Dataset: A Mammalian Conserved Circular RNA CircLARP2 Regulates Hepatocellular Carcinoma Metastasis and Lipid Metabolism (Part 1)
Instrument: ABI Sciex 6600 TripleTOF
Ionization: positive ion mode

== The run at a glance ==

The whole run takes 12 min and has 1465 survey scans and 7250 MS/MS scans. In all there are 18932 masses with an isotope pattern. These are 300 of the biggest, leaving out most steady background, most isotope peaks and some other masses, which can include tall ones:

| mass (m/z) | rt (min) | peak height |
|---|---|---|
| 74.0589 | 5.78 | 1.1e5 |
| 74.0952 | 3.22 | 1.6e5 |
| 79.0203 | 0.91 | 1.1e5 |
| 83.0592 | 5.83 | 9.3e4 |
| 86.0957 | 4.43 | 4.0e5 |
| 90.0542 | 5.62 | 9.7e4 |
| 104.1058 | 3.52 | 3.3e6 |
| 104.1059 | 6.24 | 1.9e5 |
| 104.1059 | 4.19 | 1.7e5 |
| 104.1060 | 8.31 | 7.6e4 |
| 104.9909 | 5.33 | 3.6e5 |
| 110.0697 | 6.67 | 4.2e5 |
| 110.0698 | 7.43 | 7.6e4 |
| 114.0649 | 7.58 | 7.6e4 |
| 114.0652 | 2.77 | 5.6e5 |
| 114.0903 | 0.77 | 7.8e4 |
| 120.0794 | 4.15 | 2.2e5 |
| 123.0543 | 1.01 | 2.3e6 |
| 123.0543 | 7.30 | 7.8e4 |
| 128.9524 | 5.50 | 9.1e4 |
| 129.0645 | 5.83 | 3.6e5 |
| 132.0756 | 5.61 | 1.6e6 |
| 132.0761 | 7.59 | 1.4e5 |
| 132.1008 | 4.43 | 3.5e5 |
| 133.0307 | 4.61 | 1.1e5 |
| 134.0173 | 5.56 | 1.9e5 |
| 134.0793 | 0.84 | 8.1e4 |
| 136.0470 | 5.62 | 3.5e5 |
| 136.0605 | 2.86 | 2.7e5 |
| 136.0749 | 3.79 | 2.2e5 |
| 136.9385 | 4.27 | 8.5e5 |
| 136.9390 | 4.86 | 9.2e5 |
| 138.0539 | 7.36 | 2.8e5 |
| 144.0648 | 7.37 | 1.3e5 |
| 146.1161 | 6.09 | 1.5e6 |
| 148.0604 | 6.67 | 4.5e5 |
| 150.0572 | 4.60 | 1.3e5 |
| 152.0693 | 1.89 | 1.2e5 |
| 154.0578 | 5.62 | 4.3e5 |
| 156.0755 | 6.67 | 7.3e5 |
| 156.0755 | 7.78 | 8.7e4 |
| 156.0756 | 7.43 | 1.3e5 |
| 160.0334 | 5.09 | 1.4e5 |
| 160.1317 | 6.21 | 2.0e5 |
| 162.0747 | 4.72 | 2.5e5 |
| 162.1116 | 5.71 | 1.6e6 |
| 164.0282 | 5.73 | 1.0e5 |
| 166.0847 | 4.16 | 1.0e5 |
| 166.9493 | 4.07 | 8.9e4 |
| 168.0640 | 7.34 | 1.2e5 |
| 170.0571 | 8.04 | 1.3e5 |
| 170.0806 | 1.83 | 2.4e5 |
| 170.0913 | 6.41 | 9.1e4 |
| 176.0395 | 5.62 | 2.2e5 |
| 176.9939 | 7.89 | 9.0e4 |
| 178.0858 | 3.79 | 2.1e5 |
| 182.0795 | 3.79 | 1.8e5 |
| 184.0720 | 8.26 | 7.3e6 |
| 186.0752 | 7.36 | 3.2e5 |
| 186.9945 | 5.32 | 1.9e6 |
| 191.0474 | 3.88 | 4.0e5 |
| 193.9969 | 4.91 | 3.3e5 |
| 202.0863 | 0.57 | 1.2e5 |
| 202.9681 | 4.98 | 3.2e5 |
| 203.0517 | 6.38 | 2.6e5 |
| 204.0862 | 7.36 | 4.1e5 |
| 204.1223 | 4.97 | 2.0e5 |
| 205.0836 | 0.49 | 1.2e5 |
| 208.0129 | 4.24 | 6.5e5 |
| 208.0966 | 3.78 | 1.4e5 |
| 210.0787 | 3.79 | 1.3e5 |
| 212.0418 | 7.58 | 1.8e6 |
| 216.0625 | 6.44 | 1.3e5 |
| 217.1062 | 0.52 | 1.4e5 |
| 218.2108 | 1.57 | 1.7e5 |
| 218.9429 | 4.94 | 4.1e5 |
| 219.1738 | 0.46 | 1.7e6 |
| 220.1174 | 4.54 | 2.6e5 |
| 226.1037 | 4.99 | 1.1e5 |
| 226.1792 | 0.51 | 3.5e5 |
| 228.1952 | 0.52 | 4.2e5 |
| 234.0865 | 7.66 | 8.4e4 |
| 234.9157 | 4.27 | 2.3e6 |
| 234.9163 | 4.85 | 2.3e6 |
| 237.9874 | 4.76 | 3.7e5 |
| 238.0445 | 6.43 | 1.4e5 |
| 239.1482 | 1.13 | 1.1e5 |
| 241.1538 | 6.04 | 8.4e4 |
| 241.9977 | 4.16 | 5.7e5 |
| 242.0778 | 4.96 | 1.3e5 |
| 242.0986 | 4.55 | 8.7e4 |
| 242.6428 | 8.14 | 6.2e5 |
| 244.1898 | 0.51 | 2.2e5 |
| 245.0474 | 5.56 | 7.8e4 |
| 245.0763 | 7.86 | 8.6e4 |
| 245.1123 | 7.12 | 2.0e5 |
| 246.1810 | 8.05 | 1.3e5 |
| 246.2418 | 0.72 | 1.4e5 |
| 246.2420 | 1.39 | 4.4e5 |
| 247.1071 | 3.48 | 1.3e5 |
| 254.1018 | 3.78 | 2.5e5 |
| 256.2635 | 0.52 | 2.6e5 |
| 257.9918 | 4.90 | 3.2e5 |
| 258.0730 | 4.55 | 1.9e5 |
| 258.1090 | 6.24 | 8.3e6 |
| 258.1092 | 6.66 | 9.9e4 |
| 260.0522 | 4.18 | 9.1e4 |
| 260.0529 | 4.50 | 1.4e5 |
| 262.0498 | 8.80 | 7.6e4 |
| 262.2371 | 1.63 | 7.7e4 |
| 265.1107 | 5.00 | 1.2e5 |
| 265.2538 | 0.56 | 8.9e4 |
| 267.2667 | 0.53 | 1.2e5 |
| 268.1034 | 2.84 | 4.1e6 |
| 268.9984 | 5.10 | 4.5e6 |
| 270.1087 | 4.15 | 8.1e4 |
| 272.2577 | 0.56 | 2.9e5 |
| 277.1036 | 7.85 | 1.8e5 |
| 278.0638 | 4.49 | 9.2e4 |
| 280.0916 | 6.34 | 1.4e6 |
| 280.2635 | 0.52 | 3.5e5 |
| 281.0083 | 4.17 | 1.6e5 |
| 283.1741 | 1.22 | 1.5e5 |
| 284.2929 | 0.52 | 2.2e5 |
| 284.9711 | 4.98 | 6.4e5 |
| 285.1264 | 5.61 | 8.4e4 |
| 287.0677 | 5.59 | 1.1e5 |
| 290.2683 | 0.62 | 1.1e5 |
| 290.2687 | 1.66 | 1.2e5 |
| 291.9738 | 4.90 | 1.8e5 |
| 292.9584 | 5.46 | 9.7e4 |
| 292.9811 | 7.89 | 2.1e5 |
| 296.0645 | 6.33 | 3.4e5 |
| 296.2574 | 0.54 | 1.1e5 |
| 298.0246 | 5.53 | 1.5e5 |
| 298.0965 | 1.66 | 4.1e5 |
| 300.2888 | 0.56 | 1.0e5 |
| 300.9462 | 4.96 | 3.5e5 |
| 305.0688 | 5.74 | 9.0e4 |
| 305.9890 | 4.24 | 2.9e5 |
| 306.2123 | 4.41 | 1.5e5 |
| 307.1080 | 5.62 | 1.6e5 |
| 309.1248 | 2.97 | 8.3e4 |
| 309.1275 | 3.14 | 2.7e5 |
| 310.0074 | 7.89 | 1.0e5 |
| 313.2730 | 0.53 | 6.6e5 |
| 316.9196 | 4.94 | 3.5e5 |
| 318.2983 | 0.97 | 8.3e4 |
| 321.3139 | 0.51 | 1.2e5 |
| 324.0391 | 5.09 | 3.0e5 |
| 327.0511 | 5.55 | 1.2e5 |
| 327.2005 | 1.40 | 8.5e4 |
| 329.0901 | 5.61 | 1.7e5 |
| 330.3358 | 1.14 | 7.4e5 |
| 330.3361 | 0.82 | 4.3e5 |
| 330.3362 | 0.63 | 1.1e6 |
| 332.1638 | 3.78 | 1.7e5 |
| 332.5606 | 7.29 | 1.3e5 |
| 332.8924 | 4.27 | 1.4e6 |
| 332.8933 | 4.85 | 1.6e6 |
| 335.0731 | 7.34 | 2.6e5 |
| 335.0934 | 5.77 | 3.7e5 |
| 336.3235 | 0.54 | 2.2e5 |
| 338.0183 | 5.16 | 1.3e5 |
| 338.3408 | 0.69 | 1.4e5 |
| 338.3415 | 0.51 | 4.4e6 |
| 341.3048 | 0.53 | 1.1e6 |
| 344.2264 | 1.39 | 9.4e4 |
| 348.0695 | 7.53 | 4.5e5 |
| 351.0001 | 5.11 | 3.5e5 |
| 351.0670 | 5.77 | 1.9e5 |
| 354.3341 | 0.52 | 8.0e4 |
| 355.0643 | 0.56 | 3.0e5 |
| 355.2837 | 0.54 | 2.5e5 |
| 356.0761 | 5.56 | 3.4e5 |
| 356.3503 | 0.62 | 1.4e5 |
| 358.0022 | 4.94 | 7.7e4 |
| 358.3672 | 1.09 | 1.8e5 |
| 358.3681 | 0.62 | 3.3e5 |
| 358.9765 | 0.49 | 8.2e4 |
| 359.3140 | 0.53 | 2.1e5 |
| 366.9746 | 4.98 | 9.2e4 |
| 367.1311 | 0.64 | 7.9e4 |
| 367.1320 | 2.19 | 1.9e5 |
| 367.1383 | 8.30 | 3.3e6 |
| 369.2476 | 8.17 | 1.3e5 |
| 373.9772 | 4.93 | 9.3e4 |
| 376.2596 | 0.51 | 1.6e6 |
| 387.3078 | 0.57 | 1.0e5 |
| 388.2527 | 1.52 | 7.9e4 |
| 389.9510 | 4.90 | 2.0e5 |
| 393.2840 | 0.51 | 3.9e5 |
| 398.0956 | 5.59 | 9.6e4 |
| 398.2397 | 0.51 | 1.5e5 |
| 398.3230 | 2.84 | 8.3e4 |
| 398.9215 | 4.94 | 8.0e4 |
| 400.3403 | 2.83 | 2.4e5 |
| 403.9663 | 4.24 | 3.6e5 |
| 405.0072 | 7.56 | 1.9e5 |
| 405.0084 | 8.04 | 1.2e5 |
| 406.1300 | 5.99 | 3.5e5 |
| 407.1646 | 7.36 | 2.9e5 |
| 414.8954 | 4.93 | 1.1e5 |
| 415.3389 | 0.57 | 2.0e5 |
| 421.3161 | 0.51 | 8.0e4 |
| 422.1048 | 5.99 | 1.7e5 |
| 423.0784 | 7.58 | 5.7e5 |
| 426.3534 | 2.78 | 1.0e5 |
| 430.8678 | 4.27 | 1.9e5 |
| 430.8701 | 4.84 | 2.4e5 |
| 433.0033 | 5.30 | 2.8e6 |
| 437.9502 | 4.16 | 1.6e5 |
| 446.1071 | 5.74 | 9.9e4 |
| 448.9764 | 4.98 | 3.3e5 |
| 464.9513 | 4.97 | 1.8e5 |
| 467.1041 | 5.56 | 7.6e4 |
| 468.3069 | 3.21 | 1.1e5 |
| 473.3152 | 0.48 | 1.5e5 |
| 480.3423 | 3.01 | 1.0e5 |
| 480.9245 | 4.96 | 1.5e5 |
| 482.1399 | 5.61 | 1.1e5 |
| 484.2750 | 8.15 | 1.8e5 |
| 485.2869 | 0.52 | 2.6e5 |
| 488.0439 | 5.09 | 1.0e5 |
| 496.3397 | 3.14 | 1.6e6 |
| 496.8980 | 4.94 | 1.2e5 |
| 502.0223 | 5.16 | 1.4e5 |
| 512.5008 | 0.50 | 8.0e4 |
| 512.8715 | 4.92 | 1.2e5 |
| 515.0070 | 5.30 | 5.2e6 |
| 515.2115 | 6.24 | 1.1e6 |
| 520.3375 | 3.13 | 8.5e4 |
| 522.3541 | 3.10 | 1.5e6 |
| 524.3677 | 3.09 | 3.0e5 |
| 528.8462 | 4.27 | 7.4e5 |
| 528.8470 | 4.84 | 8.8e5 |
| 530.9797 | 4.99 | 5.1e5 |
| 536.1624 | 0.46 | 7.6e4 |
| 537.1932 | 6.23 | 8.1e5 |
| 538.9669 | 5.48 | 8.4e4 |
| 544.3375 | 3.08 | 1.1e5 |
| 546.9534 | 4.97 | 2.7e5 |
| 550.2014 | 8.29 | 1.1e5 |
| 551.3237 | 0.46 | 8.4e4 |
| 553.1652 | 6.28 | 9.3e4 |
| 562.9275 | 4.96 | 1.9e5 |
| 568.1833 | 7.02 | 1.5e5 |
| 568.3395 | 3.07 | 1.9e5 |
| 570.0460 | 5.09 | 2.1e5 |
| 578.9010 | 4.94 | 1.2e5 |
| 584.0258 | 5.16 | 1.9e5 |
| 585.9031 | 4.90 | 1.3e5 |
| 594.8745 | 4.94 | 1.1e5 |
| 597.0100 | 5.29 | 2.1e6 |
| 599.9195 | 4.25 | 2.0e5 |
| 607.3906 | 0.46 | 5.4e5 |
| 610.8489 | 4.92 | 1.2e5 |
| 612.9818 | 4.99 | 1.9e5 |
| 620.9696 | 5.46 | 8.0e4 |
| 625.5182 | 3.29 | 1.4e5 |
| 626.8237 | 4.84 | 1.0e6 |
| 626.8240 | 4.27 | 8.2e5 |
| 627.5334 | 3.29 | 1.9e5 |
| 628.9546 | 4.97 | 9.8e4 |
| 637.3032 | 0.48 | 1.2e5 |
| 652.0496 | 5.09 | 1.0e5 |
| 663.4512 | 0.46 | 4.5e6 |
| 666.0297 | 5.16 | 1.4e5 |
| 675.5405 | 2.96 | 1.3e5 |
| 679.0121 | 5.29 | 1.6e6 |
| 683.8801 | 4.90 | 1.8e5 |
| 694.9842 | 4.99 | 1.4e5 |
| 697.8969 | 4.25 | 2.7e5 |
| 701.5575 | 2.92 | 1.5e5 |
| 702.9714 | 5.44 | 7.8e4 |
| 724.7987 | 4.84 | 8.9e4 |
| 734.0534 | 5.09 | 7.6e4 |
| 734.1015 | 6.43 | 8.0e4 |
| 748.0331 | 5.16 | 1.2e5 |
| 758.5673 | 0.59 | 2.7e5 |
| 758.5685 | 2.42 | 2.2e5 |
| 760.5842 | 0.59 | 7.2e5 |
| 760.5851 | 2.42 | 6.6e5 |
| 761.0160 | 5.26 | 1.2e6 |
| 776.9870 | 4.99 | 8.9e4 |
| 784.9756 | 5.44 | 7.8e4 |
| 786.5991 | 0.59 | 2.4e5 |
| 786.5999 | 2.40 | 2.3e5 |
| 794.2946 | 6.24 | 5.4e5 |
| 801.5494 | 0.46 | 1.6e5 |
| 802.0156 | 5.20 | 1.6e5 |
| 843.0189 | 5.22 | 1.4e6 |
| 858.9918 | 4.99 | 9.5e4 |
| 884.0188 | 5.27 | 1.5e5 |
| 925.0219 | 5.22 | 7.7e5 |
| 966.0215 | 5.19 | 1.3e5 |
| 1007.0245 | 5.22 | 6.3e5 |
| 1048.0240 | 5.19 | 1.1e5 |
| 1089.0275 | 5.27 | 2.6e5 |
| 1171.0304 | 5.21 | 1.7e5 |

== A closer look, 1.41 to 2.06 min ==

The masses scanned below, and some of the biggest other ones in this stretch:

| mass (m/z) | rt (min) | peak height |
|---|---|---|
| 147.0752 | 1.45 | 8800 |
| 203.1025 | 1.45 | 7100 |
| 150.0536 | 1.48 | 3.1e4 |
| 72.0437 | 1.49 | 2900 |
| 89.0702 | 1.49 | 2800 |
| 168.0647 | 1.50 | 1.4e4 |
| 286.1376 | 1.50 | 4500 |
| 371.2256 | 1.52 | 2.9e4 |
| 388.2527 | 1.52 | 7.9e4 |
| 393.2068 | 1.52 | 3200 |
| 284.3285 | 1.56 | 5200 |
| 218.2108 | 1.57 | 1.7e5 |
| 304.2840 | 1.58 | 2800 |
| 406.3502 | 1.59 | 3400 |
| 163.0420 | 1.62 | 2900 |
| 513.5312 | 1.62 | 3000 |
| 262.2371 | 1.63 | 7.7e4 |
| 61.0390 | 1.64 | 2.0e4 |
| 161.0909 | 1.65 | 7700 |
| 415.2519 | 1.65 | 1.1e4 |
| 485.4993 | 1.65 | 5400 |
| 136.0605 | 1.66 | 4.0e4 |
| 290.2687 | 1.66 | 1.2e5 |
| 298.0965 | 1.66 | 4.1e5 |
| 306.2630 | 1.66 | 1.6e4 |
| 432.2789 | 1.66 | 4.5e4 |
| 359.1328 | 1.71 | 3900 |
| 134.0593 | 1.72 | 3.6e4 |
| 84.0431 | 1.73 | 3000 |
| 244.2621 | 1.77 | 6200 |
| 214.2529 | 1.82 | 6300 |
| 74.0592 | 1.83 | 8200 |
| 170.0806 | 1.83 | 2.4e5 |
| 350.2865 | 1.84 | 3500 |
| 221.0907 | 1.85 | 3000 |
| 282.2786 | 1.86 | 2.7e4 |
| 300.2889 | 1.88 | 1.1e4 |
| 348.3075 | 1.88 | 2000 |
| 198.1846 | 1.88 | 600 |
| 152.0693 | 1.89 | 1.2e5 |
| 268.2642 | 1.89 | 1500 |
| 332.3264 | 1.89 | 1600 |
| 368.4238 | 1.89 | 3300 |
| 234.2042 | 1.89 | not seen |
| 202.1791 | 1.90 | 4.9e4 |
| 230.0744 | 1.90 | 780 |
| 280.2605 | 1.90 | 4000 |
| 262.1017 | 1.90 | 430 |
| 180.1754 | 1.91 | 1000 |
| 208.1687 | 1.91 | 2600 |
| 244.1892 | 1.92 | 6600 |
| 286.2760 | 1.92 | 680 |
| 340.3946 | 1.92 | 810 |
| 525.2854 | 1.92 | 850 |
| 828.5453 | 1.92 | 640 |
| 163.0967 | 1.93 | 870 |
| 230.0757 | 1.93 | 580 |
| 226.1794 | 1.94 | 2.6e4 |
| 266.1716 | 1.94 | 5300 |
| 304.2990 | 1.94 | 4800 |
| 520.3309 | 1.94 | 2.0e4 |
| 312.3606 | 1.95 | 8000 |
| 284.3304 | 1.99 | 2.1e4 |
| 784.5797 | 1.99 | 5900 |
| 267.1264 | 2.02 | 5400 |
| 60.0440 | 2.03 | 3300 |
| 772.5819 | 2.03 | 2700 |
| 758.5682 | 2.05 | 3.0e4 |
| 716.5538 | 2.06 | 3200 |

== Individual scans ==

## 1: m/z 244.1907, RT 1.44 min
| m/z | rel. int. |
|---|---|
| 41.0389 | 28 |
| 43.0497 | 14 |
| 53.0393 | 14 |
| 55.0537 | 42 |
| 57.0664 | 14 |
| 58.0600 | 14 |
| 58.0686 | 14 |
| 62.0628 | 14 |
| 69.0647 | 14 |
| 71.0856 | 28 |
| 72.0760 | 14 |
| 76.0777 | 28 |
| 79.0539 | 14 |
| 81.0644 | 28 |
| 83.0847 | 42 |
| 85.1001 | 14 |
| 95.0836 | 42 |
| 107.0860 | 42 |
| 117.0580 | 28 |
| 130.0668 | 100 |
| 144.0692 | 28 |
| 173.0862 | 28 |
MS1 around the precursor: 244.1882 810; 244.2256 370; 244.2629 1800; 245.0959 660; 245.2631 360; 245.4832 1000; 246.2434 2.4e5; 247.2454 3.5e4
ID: Best ion formula, uncertain: C13H26NO3+. Much of the strong signal is not assigned to this ion. The spectrum may be mixed.

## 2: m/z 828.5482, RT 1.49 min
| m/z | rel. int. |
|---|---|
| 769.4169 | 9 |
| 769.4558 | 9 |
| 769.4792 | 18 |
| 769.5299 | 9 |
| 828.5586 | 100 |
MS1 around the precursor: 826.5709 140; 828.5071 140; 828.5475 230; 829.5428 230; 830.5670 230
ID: Best ion formula, uncertain: C46H80NNaO8P+.
Annotated peaks: 769.4792 = C43H71NaO8P+ loss of C3H9N; 828.5586 = C46H80NNaO8P+ (precursor)

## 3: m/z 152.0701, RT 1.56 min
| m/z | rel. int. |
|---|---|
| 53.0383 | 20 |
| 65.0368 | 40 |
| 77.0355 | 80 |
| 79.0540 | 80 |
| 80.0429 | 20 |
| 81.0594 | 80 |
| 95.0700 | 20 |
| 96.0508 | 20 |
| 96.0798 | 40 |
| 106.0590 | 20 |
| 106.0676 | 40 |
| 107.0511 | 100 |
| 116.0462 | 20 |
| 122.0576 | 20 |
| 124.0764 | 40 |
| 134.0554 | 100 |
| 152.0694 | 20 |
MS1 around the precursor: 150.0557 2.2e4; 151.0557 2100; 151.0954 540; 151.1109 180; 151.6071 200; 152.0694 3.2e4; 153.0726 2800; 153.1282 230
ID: Composition C8H10NO2+; not identified further. This scan alone may not settle the call. Much of the strong signal is not assigned to this ion.

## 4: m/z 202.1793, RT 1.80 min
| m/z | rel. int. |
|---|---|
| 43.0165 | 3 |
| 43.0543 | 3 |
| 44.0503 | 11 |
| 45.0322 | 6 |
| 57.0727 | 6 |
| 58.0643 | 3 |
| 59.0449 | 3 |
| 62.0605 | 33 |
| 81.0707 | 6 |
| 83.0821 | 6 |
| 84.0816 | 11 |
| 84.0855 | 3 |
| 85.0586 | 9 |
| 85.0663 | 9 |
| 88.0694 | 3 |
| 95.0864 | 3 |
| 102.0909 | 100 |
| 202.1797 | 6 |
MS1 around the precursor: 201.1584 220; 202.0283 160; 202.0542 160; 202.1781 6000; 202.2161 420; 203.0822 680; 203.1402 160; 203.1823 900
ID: Level 2: 4-Hydroxy-1-(2-hydroxyethyl)-2,2,6,6-tetramethylpiperidine | C11H23NO2 | [M+H]+ | CC1(C)CC(O)CC(C)(C)N1CCO.
Annotated peaks: 44.0503 = C2H6N+; 58.0643 = C3H8N+; 62.0605 = C2H8NO+; 81.0707 = C6H9+; 84.0816 = C5H10N+ tetrahydropyridinium (piperidine type); 102.0909 = C5H12NO+; 202.1797 = C11H24NO2+ (precursor)

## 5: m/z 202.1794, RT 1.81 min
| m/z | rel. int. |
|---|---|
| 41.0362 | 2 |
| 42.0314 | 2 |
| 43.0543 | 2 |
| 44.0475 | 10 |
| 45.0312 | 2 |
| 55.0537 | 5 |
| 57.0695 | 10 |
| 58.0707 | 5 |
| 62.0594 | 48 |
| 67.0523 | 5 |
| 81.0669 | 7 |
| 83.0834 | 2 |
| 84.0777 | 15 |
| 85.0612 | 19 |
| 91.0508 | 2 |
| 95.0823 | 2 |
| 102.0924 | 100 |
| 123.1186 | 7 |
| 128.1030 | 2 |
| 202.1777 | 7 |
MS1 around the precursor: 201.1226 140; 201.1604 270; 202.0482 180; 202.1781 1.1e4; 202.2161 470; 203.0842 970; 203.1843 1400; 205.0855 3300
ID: [M+H]+, C11H23NO2, CC1(C)CC(O)CC(C)(C)N1CCO, 4-Hydroxy-1-(2-hydroxyethyl)-2,2,6,6-tetramethylpiperidine [level 2] Isomers are not excluded.
Annotated peaks: 57.0695 = C4H9+; 62.0594 = C2H8NO+; 102.0924 = C5H12NO+; 202.1777 = C11H24NO2+ (precursor)

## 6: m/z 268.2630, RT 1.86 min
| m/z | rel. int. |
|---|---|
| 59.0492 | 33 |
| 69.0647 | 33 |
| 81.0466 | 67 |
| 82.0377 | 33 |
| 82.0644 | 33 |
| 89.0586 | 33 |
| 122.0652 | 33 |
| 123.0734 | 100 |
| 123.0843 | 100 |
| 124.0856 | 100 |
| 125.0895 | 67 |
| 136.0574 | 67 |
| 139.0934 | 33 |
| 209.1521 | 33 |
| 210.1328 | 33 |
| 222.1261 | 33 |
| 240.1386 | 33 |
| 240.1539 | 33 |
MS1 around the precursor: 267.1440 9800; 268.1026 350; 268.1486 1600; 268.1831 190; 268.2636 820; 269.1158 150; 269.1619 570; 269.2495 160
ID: Best ion formula, uncertain: C17H34NO+. Another ion of the same compound would help confirm this. Much of the strong signal is not assigned to this ion. The spectrum may be mixed.

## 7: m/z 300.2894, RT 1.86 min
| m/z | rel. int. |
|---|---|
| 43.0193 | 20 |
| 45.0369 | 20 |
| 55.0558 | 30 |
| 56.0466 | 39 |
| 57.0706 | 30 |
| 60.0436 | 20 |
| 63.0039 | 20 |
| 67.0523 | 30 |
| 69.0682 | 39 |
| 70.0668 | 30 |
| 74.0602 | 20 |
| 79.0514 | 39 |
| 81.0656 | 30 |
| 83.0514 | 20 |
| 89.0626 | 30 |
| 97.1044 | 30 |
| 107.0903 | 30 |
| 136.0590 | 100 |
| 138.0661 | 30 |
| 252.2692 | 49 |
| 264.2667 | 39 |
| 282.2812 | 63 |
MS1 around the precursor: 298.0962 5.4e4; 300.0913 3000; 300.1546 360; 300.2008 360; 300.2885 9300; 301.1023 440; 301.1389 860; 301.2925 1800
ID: Composition C18H38NO2+; not identified further. Much of the strong signal is not assigned to this ion.

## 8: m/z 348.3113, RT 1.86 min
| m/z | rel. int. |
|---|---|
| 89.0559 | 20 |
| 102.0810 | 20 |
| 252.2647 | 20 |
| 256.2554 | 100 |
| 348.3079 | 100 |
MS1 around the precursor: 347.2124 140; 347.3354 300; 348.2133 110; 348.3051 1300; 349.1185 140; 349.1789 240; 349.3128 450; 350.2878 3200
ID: Composition C19H42NO4+; not identified further. This scan alone may not settle the call.

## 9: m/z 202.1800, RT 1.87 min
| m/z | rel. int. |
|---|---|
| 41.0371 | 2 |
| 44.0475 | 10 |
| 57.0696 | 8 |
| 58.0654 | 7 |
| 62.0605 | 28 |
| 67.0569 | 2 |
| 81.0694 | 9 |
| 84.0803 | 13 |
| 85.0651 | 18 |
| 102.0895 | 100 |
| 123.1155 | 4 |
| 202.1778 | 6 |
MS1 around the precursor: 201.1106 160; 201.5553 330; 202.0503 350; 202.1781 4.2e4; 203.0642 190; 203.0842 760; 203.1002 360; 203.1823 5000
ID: C11H23NO2, seen as [M+H]+. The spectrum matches 4-Hydroxy-1-(2-hydroxyethyl)-2,2,6,6-tetramethylpiperidine, CC1(C)CC(O)CC(C)(C)N1CCO (MSI level 2). A positional isomer or stereoisomer could give the same spectrum.
Annotated peaks: 41.0371 = C3H5+; 57.0696 = C4H9+; 58.0654 = C3H8N+; 62.0605 = C2H8NO+; 81.0694 = C6H9+; 84.0803 = C5H10N+ tetrahydropyridinium (piperidine type); 85.0651 = C5H9O+; 123.1155 = C9H15+; 202.1778 = C11H24NO2+ (precursor)

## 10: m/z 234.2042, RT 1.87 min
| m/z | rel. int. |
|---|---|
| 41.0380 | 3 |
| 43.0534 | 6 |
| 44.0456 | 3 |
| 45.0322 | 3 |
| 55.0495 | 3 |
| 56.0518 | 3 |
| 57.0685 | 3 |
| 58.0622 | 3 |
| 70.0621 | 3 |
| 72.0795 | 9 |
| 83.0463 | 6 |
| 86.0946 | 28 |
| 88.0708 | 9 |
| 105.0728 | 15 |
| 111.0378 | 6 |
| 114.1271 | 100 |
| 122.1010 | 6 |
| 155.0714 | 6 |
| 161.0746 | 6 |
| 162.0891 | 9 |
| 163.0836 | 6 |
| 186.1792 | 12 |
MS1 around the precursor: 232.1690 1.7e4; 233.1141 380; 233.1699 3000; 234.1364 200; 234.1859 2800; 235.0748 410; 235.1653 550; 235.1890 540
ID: Best ion formula, uncertain: C12H28NO3+. This scan alone may not settle the call.
Structure candidates for C12H27NO3 [M+H]+, most likely first: N,N-bis(2-hydroxyethyl)octan-1-amine oxide, CCCCCCCC[N+]([O-])(CCO)CCO 38%; something else 62%
Annotated peaks: 43.0534 = C3H7+; 72.0795 = C4H10N+; 114.1271 = C7H16N+

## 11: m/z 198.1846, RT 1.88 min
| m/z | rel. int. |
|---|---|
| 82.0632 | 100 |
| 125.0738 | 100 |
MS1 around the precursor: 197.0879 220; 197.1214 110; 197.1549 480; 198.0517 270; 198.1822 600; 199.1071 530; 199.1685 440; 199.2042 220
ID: Best ion formula, uncertain: C12H24NO+. Another ion of the same compound would help confirm this. Much of the strong signal is not assigned to this ion. The spectrum may be mixed.

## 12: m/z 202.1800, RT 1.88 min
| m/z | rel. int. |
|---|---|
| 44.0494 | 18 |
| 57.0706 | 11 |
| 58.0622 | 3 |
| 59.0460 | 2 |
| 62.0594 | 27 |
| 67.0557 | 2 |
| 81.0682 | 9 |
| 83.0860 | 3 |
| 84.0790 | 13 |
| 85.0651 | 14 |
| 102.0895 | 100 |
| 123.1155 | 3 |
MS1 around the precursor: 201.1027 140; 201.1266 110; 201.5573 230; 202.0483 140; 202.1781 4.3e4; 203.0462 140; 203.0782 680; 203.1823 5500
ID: [M+H]+, C11H23NO2, CC1(C)CC(O)CC(C)(C)N1CCO, 4-Hydroxy-1-(2-hydroxyethyl)-2,2,6,6-tetramethylpiperidine [level 2].
Annotated peaks: 44.0494 = C2H6N+; 57.0706 = C4H9+; 62.0594 = C2H8NO+; 83.0860 = C6H11+; 85.0651 = C5H9O+; 123.1155 = C9H15+

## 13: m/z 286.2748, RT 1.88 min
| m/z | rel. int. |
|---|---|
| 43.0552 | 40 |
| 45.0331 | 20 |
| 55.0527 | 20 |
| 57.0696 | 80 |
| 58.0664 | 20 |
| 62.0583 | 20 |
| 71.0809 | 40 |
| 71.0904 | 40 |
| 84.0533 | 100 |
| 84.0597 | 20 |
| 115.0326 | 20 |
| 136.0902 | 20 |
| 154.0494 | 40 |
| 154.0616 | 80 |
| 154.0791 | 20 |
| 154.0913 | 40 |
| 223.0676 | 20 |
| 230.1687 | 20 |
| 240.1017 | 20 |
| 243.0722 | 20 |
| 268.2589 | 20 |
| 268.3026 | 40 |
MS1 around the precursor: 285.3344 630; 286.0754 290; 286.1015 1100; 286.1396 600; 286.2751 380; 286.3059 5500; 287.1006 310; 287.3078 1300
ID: Best ion formula, uncertain: C17H36NO2+. This scan alone may not settle the call. Much of the strong signal is not assigned to this ion. The spectrum may be mixed.

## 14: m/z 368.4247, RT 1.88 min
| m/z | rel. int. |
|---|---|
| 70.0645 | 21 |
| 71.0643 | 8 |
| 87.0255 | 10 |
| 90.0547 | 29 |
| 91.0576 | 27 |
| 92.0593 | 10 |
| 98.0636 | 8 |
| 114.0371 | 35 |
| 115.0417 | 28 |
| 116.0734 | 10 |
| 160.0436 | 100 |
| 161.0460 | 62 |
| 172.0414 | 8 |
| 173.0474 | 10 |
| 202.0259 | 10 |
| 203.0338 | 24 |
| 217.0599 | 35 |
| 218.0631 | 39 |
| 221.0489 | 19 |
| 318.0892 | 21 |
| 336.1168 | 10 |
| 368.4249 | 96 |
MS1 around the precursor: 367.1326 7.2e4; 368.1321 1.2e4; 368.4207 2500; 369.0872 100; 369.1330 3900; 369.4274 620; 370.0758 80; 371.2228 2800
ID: Best ion formula, uncertain: C25H54N+. Much of the strong signal is not assigned to this ion.

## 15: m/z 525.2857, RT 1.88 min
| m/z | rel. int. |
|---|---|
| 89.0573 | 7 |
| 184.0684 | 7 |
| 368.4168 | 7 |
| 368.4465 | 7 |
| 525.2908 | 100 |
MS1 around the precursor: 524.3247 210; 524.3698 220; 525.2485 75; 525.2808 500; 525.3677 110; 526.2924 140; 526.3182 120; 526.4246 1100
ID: Composition C22H46NaO12+; not identified further. Another ion of the same compound would help confirm this.

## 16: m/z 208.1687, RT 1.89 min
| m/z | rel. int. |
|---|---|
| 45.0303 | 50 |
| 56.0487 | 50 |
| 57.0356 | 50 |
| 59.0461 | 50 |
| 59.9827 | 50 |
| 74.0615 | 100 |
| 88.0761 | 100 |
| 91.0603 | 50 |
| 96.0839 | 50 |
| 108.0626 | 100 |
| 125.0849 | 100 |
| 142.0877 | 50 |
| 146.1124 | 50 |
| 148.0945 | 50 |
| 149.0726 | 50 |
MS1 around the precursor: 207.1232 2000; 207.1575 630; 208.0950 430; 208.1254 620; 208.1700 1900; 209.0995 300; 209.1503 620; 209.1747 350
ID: Best ion formula, uncertain: C13H22NO+. Another ion of the same compound would help confirm this. Much of the strong signal is not assigned to this ion.

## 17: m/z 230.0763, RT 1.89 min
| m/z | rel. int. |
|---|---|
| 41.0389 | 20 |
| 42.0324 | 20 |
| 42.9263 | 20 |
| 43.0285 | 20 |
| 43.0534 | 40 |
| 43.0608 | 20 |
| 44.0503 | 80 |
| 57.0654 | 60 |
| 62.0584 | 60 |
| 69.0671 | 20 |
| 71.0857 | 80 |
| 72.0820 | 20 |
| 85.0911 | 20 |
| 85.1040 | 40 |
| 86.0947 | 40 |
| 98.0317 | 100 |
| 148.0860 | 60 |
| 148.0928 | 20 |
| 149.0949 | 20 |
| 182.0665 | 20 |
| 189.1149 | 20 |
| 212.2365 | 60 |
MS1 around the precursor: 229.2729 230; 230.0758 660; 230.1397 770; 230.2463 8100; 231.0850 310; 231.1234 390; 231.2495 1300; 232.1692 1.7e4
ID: Fragments with one fitting formula: 72.0820 C4H10N+, 44.0503 C2H6N+, 43.0534 C3H7+, 42.0324 C2H4N+, 41.0389 C3H5+. Formula: undetermined. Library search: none. The spectrum may be mixed.

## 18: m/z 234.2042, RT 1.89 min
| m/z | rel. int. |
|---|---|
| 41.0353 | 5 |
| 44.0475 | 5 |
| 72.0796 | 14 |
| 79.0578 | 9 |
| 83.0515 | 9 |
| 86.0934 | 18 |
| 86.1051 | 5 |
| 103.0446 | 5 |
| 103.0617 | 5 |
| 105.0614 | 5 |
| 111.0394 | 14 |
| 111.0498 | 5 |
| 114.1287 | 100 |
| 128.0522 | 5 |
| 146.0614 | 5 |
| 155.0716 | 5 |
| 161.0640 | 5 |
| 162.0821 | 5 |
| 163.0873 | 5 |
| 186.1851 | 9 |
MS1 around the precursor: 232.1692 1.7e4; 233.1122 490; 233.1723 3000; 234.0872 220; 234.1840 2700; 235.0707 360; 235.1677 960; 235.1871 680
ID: Best ion formula, uncertain: C12H28NO3+. This scan alone may not settle the call.
Structure candidates for C12H27NO3 [M+H]+, most likely first: N,N-bis(2-hydroxyethyl)octan-1-amine oxide, CCCCCCCC[N+]([O-])(CCO)CCO 38%; something else 62%
Annotated peaks: 72.0796 = C4H10N+; 114.1287 = C7H16N+; 186.1851 = C11H24NO+ loss of CH4O2

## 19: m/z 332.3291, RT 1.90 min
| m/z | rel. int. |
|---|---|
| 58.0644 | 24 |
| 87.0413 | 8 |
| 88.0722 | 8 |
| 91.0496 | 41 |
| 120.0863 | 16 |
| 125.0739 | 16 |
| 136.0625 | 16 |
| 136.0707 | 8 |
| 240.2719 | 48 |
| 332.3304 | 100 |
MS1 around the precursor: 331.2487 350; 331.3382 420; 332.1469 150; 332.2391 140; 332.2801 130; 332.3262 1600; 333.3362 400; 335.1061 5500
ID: Composition C23H42N+; not identified further. This scan alone may not settle the call.

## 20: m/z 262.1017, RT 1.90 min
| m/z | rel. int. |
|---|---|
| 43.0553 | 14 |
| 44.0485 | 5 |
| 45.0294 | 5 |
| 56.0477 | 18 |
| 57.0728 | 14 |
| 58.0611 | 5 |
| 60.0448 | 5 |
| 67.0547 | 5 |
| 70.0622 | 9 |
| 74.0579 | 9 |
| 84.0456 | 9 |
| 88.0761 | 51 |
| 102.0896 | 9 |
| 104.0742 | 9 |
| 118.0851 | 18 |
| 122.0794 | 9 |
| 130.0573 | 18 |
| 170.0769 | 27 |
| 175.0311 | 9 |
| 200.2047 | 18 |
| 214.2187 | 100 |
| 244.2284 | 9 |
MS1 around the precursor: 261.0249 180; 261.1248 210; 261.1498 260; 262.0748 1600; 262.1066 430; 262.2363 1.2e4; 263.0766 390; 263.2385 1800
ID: Fragments with one fitting formula: 118.0851 C5H12NO2+, 88.0761 C4H10NO+, 84.0456 C4H6NO+, 43.0553 C3H7+. Formula: undetermined. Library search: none.

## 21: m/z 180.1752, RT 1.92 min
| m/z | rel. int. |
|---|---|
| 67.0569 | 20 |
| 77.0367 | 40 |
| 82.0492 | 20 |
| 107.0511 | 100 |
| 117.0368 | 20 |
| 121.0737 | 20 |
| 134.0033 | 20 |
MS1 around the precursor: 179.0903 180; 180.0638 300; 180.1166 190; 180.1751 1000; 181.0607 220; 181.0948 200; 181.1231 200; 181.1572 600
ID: Best ion formula, uncertain: C12H22N+. This scan alone may not settle the call. Much of the strong signal is not assigned to this ion.

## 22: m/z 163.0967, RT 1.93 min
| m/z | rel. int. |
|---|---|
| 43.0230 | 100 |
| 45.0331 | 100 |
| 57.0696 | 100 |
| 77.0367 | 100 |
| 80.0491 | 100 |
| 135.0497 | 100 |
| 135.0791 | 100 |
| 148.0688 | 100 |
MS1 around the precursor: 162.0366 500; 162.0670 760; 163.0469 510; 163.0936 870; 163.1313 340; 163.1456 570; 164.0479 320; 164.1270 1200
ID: Best ion formula, uncertain: C8H11N4+. This scan alone may not settle the call.
Annotated peaks: 57.0696 = C4H9+; 80.0491 = C5H6N+ loss of C3H5N3

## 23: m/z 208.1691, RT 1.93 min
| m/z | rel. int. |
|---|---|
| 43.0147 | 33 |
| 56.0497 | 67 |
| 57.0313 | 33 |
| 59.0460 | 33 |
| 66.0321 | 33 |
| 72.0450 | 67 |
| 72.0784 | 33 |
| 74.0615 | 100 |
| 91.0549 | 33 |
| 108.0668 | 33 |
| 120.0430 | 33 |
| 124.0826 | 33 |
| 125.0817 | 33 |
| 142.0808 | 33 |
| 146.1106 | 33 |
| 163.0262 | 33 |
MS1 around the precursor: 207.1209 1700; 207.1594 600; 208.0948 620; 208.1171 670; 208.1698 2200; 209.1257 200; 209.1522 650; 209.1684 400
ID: Best ion formula, uncertain: C13H22NO+. Another ion of the same compound would help confirm this. Much of the strong signal is not assigned to this ion.

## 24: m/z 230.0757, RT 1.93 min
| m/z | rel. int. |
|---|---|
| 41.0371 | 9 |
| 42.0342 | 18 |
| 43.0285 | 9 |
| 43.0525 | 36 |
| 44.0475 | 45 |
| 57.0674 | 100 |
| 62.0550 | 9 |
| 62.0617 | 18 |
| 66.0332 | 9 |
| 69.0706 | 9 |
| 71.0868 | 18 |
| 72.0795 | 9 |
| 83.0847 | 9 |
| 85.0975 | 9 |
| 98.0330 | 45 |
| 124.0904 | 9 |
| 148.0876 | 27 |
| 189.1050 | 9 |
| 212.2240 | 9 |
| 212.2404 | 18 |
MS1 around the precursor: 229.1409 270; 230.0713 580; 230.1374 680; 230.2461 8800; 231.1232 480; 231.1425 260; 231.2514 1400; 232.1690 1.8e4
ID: Mass differences fit C5H8O4 to 98.0330. Fragments with one fitting formula: 72.0795 C4H10N+, 42.0342 C2H4N+, 41.0371 C3H5+. Formula: undetermined. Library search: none.

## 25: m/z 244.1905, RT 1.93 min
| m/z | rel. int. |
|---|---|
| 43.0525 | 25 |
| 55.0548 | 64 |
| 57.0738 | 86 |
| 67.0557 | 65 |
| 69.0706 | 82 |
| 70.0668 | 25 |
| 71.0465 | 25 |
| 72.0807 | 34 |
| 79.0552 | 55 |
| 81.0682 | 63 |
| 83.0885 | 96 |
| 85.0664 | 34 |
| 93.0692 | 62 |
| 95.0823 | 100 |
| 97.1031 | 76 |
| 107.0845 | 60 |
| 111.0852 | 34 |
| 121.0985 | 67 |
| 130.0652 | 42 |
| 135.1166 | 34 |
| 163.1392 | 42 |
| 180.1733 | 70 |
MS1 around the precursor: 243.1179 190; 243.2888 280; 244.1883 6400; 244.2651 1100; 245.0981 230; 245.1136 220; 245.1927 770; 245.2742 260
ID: Ion C13H26NO3+, likely [M+H]+ of C13H25NO3; structure open. Much of the strong signal is not assigned to this ion.

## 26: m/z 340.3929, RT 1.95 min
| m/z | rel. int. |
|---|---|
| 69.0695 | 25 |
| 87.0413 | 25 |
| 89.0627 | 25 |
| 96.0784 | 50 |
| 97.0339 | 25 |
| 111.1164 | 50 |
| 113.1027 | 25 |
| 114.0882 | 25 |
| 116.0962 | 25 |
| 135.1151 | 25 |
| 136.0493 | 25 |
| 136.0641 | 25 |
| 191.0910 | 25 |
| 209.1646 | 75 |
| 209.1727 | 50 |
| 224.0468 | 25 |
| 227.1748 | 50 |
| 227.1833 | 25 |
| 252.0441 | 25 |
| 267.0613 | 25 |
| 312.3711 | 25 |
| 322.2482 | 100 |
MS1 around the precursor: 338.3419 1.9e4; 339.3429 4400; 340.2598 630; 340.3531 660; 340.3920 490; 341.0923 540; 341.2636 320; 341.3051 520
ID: Fragments with one fitting formula: 111.1164 C8H15+, 69.0695 C5H9+. Formula: undetermined. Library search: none. The spectrum may be mixed.

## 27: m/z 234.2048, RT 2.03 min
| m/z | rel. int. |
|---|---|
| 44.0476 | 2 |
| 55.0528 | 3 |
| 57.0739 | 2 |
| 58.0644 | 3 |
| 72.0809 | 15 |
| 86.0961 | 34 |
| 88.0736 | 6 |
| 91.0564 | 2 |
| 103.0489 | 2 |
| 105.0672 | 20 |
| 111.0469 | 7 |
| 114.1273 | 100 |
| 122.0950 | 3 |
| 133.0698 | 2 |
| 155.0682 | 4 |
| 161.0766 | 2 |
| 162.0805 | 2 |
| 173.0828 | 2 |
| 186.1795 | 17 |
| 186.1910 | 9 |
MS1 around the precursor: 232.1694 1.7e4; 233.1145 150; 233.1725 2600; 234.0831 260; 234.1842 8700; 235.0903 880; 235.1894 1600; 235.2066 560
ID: Ion C12H28NO3+, likely [M+H]+ of C12H27NO3; structure open. This scan alone may not settle the call.
Structure candidates for C12H27NO3 [M+H]+, most likely first: N,N-bis(2-hydroxyethyl)octan-1-amine oxide, CCCCCCCC[N+]([O-])(CCO)CCO 42%; CCCCC(CC)C[N+]([O-])(CCO)CCO (in silico) 3%; something else 55%
Annotated peaks: 72.0809 = C4H10N+; 86.0961 = C5H12N+; 114.1273 = C7H16N+

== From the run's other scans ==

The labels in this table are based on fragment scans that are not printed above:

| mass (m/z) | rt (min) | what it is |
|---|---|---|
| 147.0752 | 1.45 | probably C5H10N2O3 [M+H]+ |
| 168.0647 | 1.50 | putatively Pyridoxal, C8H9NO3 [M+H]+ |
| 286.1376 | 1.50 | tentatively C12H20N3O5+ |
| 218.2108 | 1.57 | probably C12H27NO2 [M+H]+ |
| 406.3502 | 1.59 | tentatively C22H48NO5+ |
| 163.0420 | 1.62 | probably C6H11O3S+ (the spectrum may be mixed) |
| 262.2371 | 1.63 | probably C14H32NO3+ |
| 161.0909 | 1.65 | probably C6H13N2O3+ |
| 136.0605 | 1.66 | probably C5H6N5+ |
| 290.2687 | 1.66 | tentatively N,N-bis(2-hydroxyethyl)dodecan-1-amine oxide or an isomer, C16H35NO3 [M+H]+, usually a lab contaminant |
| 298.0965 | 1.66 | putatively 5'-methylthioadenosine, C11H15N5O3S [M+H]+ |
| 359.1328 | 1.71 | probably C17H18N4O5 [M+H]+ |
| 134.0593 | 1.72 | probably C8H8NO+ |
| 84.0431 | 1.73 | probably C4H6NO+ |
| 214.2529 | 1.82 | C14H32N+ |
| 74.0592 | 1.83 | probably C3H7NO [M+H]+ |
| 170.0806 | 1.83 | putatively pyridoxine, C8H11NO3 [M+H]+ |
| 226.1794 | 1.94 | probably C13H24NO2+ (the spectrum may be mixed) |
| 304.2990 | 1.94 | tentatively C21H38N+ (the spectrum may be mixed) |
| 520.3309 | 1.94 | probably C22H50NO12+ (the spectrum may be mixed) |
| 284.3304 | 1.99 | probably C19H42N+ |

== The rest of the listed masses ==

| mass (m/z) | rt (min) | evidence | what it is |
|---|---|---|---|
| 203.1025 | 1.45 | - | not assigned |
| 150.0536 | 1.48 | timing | probably [M+H-H2O]+ of the molecule that gives 168.0647 (putatively Pyridoxal) |
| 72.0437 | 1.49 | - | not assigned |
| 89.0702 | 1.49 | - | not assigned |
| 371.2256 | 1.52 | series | likely an ethoxylated polymer, in a series 44.026 Da apart in neutral mass |
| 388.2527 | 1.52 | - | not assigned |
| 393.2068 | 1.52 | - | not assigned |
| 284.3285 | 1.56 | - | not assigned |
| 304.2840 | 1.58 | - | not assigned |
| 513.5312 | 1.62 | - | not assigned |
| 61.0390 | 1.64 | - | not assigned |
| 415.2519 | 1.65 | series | likely an ethoxylated polymer, in a series 44.026 Da apart in neutral mass |
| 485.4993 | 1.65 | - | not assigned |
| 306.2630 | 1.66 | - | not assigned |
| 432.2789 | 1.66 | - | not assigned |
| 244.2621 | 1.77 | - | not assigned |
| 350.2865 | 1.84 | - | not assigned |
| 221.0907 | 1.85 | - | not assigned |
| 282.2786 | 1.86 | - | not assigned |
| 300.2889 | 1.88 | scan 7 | probably C18H38NO2+ (the spectrum may be mixed) |
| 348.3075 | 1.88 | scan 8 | probably C19H42NO4+ |
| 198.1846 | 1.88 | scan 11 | tentatively C12H24NO+ (the spectrum may be mixed) |
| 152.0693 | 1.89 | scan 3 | probably C8H10NO2+ (the spectrum may be mixed) |
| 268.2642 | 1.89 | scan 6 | tentatively C17H34NO+ (the spectrum may be mixed) |
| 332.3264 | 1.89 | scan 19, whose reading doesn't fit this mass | not assigned |
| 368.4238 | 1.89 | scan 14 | tentatively C25H54N+ (the spectrum may be mixed) |
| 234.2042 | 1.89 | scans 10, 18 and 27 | probably C12H27NO3 [M+H]+ (not in the survey scan, so doubtful) |
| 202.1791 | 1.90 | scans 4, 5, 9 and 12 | putatively 4-Hydroxy-1-(2-hydroxyethyl)-2,2,6,6-tetramethylpiperidine, C11H23NO2 [M+H]+, usually a lab contaminant |
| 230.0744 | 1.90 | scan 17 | not assigned |
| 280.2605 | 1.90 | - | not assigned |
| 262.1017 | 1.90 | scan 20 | not assigned |
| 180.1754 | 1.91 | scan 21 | tentatively C12H22N+ (the spectrum may be mixed) |
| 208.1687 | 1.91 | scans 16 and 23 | tentatively C13H22NO+ (the spectrum may be mixed) |
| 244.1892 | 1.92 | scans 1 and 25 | probably C13H25NO3 [M+H]+ (the spectrum may be mixed) |
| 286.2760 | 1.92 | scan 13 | tentatively C17H36NO2+ (the spectrum may be mixed) |
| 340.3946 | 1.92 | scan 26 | not assigned |
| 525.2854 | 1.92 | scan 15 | probably C22H46NaO12+ |
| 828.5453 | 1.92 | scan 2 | tentatively C46H80NNaO8P+ |
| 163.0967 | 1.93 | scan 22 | tentatively C8H11N4+ |
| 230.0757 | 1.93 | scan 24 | not assigned |
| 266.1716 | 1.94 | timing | probably [M+Na]+ of the molecule that gives 244.1892 (C13H25NO3) |
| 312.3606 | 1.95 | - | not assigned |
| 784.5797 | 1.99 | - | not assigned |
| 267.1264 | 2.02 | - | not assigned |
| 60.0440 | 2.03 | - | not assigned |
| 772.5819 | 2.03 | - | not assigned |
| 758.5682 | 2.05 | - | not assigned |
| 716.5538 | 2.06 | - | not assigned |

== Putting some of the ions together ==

- At 1.50 min, 2 masses probably come from one molecule, putatively Pyridoxal (C8H9NO3): 168.0647 [M+H]+ and 150.0536 [M+H-H2O]+.
- At 1.92 min, 2 masses probably come from one molecule, C13H25NO3: 244.1892 [M+H]+ and 266.1716 [M+Na]+.